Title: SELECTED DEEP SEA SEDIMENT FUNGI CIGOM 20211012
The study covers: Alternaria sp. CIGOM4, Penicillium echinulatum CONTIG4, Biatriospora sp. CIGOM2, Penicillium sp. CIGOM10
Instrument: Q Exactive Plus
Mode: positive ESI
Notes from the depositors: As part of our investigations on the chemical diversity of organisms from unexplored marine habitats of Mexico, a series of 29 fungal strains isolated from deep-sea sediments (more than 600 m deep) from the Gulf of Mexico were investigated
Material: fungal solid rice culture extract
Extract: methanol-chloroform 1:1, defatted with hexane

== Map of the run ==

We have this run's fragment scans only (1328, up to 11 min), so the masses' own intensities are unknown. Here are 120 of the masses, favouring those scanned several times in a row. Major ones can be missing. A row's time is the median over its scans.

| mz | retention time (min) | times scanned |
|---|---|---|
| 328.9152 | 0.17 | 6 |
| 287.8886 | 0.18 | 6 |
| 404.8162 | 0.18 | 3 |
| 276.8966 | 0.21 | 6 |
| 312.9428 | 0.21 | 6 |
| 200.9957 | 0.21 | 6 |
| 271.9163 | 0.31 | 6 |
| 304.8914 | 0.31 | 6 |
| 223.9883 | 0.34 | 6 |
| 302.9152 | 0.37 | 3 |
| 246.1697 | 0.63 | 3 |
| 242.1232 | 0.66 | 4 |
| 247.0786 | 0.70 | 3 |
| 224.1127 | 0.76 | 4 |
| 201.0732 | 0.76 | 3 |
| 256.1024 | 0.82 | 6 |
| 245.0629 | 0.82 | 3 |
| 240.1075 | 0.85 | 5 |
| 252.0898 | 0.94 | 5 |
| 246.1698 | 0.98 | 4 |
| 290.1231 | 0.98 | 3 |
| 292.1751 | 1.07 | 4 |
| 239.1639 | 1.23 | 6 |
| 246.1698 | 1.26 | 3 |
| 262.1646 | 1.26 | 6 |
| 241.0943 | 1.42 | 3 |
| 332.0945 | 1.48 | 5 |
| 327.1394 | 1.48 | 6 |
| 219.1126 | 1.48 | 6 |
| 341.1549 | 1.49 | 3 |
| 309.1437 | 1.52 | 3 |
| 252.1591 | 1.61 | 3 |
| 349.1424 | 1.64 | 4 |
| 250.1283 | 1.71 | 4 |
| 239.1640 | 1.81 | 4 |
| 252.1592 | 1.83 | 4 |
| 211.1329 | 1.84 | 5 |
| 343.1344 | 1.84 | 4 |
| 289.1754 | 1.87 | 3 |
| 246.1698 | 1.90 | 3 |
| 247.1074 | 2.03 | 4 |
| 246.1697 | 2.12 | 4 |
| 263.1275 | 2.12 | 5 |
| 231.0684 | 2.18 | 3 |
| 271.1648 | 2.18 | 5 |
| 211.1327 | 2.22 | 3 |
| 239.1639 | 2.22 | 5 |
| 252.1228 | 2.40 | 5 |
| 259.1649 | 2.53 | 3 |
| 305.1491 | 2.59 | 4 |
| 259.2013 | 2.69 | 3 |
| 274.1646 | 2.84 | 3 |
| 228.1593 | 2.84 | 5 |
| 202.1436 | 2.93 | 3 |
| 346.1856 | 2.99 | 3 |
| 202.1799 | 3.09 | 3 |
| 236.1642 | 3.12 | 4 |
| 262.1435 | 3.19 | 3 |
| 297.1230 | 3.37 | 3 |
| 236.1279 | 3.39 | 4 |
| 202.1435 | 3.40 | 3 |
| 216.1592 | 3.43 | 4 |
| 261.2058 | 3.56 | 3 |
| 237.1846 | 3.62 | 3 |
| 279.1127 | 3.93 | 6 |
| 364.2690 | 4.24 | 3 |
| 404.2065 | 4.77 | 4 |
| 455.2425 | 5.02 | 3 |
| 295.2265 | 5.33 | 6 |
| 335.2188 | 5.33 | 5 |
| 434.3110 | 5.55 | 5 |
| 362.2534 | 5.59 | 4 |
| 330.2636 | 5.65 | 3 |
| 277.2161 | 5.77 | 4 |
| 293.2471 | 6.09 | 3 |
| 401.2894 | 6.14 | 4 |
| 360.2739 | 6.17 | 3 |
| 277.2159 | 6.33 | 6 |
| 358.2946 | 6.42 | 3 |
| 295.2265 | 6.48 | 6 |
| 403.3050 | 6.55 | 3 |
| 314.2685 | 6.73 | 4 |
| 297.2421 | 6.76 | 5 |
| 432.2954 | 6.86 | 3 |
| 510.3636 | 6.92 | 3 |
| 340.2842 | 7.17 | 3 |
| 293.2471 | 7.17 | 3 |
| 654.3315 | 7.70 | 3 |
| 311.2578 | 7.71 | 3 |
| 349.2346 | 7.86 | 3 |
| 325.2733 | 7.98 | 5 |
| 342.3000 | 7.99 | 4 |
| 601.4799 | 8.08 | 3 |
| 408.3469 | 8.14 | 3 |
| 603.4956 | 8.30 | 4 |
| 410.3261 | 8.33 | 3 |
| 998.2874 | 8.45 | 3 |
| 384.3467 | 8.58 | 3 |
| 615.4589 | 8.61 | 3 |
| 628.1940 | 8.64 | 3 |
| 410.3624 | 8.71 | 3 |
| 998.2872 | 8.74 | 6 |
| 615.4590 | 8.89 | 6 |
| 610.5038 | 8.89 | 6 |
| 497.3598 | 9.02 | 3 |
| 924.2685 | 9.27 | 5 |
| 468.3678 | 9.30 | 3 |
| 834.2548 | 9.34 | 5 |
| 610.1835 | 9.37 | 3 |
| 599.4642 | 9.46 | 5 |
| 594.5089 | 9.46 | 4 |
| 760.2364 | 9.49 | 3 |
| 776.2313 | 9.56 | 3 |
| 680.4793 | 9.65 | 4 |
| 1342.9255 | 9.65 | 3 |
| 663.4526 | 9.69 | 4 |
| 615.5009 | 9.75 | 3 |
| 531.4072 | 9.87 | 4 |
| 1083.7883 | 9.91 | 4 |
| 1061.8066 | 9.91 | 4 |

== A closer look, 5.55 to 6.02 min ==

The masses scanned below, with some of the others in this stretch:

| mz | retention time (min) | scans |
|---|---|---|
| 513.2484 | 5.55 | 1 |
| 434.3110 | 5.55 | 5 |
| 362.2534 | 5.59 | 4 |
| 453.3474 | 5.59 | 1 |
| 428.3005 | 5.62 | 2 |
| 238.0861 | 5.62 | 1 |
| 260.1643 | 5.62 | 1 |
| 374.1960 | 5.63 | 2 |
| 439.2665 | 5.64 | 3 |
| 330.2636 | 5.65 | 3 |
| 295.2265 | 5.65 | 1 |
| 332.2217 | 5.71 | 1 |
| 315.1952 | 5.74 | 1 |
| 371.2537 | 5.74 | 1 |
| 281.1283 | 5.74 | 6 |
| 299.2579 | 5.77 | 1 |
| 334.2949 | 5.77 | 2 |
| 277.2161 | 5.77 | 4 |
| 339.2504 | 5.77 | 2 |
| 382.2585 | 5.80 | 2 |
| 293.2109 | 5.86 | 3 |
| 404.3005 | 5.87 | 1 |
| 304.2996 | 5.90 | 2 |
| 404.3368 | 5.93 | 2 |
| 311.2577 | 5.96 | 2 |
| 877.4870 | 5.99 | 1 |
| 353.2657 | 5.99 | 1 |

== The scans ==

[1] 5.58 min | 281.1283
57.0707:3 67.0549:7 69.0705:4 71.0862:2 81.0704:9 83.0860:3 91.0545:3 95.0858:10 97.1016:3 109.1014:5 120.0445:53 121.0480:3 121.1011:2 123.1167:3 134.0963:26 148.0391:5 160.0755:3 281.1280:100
C17H16N2O2, [M+H]+: cyclopeptine or an isomer (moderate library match). CN1C(=O)c2ccccc2N=C(O)C1Cc1ccccc1. Compound class: Benzodiazepines.

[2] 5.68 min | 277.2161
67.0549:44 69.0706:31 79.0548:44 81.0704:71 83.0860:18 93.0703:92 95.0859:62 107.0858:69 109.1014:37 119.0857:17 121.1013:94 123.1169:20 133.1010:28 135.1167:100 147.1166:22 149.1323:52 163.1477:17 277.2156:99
The ion is C18H29O2+. Confidence 1.00.

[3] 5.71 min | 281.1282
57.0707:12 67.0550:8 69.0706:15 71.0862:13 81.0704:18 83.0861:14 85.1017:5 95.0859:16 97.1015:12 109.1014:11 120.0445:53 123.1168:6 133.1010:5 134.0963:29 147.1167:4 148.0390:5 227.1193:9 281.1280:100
Likely cyclopeptine, CN1C(=O)c2ccccc2NC(=O)C1Cc1ccccc1 or a close isomer (C17H16N2O2, [M+H]+). Confidence 0.77.
Candidates for C17H16N2O2 [M+H]+, with the chance of each: cyclopeptine, CN1C(=O)c2ccccc2NC(=O)C1Cc1ccccc1 (0.34); something else (0.66)

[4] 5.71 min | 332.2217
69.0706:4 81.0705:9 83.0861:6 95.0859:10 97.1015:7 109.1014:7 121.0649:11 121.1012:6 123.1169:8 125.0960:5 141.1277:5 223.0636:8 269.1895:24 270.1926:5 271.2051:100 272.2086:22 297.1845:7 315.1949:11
Neutral losses: NH3 to 315.1949. Best ion formula, uncertain: C20H30NO3+. This ion alone may not settle the call. Confidence 0.78.

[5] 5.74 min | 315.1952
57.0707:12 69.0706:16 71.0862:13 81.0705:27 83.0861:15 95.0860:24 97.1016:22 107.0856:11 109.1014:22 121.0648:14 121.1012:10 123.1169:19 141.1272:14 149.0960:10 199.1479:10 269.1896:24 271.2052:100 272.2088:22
The ion is C20H27O3+. Confidence 0.99.

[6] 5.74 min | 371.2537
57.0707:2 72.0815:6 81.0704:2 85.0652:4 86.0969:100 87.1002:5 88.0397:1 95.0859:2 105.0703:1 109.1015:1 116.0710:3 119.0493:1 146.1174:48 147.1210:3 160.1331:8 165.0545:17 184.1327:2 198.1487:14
Best ion formula, uncertain: C19H35N2O5+. Confidence 0.60.

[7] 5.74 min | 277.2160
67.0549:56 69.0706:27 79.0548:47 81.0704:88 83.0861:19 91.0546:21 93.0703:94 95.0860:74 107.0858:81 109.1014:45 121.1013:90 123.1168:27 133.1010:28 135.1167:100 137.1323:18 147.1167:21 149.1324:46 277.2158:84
The ion is C18H29O2+. Confidence 1.00.

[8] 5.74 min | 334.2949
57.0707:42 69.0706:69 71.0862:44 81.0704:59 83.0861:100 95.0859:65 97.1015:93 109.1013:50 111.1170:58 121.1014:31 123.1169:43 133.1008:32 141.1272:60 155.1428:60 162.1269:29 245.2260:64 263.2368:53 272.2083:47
Likely 9,10-Dihydroxystearic acid, CCCCCCCCC(O)C(O)CCCCCCCC(=O)O or a close isomer (C18H36O4, [M+NH4]+). Confidence 0.89. Likely class: Fatty Acyls.
Candidates for C18H36O4 [M+NH4]+, with the chance of each: 9,10-Dihydroxystearic acid, CCCCCCCCC(O)C(O)CCCCCCCC(=O)O (0.48); 9,18-dihydroxyoctadecanoic acid, O=C(O)CCCCCCCC(O)CCCCCCCCCO (0.05); 10,11-dihydroxy stearic acid, CCCCCCCC(O)C(O)CCCCCCCCC(=O)O (0.04); 10,18-dihydroxyoctadecanoic acid, O=C(O)CCCCCCCCC(O)CCCCCCCCO (0.04); 8,10-dihydroxyoctadecanoic acid, CCCCCCCCC(O)CC(O)CCCCCCC(=O)O (0.03); something else (0.36)

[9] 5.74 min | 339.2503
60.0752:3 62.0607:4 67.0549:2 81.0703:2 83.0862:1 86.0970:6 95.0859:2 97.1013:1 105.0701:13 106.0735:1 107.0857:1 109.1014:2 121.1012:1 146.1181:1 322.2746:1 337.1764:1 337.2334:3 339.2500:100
Appears at about the same time as scan 8, and the two masses fit one molecule, C18H36O4, as [M+NH4]+ there and [M+Na]+ here. From this scan alone: Fragments with one fitting formula: 109.1014 C8H13+, 105.0701 C8H9+, 95.0859 C7H11+, 86.0970 C5H12N+, 81.0703 C6H9+. Often a marker: 86.0970 (leucine or isoleucine immonium); isomers are possible.

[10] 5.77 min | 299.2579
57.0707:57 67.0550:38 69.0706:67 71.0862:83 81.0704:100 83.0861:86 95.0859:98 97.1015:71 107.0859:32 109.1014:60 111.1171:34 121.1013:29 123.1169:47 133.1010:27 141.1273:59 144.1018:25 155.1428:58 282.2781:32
Appears at about the same time as scan 8, and together they fit one molecule, C18H36O4, as [M+NH4]+ there and [M+H-H2O]+ here. So this ion is probably C18H35O3+.

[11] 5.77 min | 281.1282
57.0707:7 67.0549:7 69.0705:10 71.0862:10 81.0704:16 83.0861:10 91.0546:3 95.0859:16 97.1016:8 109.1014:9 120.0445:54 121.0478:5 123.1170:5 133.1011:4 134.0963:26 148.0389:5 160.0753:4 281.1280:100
Likely cyclopeptine, CN1C(=O)c2ccccc2NC(=O)C1Cc1ccccc1 or a close isomer (C17H16N2O2, [M+H]+). Confidence 0.77.
Candidates for C17H16N2O2 [M+H]+, with the chance of each: cyclopeptine, CN1C(=O)c2ccccc2NC(=O)C1Cc1ccccc1 (0.34); something else (0.66)

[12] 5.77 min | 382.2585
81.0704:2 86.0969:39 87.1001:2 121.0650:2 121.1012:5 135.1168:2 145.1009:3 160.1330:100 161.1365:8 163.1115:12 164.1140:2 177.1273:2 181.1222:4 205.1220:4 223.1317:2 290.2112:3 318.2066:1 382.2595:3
Likely formula C21H35NO5 ([M+H]+, ion C21H36NO5+). Confidence 0.71. Likely class: Carboxylic acids and derivatives.

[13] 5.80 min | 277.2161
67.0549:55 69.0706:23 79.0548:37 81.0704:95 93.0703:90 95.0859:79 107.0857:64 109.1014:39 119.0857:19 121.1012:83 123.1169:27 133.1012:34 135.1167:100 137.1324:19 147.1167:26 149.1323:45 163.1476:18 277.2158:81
The ion is C18H29O2+. Confidence 1.00.

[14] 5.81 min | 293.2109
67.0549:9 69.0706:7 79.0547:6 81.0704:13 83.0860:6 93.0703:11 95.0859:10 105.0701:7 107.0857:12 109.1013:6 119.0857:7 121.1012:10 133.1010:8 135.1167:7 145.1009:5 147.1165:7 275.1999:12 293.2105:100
The ion is C18H29O3+. Confidence 1.00. Likely class: Fatty Acyls.

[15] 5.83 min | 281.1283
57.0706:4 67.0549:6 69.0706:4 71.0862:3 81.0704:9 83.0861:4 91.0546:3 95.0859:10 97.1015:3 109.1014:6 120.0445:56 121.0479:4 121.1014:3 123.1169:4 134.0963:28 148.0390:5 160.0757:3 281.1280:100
C17H16N2O2, [M+H]+: cyclopeptine or an isomer (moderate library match). CN1C(=O)c2ccccc2N=C(O)C1Cc1ccccc1. Belongs to Benzodiazepines.

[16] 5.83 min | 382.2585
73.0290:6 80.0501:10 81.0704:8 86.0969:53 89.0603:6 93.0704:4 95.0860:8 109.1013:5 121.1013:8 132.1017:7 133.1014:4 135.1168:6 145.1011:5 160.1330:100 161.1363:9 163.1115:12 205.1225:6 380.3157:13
The ion is C21H36NO5+. Confidence 0.93. Likely class: Carboxylic acids and derivatives.

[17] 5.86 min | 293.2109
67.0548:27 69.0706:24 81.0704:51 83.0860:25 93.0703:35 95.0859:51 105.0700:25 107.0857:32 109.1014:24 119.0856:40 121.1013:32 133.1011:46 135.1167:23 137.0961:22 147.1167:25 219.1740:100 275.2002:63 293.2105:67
The ion is C18H29O3+. Confidence 1.00.

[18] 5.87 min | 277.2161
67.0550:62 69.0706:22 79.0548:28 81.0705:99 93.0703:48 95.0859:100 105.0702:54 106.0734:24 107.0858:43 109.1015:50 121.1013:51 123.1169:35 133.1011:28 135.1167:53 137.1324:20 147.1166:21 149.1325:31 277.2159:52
The ion is C18H29O2+. Confidence 1.00. Likely class: Fatty Acyls.

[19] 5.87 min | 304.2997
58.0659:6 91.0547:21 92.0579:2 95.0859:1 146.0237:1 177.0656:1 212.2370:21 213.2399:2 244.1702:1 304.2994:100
Benzododecinium, CCCCCCCCCCCC[N+](C)(C)Cc1ccccc1 or a close isomer (C21H38N, [M]+). Confidence 0.94. Likely class: Benzene and substituted derivatives.
Candidates for C21H38N [M]+, with the chance of each: Benzododecinium, CCCCCCCCCCCC[N+](C)(C)Cc1ccccc1 (0.47); something else (0.53)

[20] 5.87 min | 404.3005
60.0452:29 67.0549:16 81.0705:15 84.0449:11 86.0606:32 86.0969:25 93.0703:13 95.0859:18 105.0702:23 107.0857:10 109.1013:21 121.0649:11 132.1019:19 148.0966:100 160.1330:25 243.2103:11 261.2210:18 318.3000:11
Neutral losses: C3H2O3 to 318.3000. Best ion formula, uncertain: C21H42NO6+. This spectrum alone may not be enough to confirm it. Confidence 0.54.

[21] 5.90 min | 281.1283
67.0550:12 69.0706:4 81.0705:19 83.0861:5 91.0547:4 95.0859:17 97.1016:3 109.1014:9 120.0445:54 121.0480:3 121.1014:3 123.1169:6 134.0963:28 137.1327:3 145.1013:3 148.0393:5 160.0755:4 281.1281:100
[M+H]+ of C17H16N2O2; best candidate, uncertain: cyclopeptine, CN1C(=O)c2ccccc2NC(=O)C1Cc1ccccc1. A better scan would help confirm this. Confidence 0.51.
Candidates for C17H16N2O2 [M+H]+, with the chance of each: cyclopeptine, CN1C(=O)c2ccccc2NC(=O)C1Cc1ccccc1 (0.51); something else (0.49)

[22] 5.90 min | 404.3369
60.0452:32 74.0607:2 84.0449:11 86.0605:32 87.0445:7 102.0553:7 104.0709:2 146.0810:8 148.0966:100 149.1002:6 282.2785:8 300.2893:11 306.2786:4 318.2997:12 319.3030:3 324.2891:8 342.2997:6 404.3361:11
Likely formula C22H45NO5 ([M+H]+, ion C22H46NO5+). Confidence 0.81.

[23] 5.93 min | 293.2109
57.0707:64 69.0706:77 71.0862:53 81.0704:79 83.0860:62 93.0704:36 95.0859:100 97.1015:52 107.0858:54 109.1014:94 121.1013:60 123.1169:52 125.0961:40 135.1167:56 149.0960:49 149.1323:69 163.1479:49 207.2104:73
The ion is C18H29O3+. Confidence 0.99.

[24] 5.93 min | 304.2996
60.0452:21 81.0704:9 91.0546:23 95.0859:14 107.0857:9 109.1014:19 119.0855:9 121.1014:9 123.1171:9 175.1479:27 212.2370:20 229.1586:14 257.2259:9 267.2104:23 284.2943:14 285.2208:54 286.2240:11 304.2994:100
The ion is C21H38N+. A better scan would help confirm this.

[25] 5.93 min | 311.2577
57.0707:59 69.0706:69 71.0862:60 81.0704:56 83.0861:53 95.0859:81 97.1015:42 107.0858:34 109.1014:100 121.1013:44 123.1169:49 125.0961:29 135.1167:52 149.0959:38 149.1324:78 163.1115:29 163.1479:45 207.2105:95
The ion is C19H35O3+. Confidence 0.99.

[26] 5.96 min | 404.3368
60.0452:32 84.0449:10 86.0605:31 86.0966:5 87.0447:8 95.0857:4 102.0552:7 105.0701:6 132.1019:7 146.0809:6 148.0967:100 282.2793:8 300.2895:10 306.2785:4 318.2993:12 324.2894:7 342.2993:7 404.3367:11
Likely formula C22H45NO5 ([M+H]+, ion C22H46NO5+). Confidence 0.81.

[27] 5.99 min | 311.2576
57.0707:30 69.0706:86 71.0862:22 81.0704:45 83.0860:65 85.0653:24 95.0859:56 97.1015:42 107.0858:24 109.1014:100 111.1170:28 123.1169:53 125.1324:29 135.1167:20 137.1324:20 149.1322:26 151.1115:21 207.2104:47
The ion is C19H35O3+. Confidence 1.00.

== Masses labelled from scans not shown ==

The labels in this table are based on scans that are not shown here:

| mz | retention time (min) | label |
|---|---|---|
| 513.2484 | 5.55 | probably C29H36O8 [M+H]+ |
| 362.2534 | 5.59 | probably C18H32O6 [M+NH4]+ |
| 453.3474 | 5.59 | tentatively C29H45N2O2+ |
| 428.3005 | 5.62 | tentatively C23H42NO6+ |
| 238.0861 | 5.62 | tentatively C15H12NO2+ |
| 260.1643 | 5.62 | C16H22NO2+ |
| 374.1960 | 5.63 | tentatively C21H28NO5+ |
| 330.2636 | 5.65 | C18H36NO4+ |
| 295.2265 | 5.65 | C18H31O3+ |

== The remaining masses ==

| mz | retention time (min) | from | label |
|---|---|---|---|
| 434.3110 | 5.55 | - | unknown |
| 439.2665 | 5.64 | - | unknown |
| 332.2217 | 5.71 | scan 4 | tentatively C20H30NO3+ |
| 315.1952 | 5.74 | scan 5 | C20H27O3+ |
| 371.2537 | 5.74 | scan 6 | tentatively C19H35N2O5+ |
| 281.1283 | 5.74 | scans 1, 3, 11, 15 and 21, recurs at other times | likely cyclopeptine or an isomer, C17H16N2O2 [M+H]+ (perhaps background, or a peak's tail) |
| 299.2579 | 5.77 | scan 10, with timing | probably [M+H-H2O]+ of the molecule that gives 334.2949 (likely 9,10-Dihydroxystearic acid or an isomer) |
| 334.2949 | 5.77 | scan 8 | likely 9,10-Dihydroxystearic acid or an isomer, C18H36O4 [M+NH4]+ |
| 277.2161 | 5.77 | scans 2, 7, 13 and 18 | C18H29O2+ |
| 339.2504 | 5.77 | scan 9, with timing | probably [M+Na]+ of the molecule that gives 334.2949 (likely 9,10-Dihydroxystearic acid or an isomer) |
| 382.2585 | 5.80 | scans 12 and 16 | probably C21H35NO5 [M+H]+ |
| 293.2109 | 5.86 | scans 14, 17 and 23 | C18H29O3+ |
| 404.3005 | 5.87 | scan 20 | tentatively C21H42NO6+ |
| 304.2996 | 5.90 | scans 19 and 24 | Benzododecinium or an isomer, C21H38N [M]+, usually a lab contaminant |
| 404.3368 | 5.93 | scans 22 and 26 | probably C22H45NO5 [M+H]+ |
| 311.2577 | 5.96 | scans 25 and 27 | C19H35O3+ |
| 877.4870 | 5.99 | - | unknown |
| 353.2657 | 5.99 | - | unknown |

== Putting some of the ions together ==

- At 5.77 min, 3 masses probably come from one molecule, likely 9,10-Dihydroxystearic acid or an isomer (C18H36O4): 334.2949 [M+NH4]+, 339.2504 [M+Na]+ and 299.2579 [M+H-H2O]+.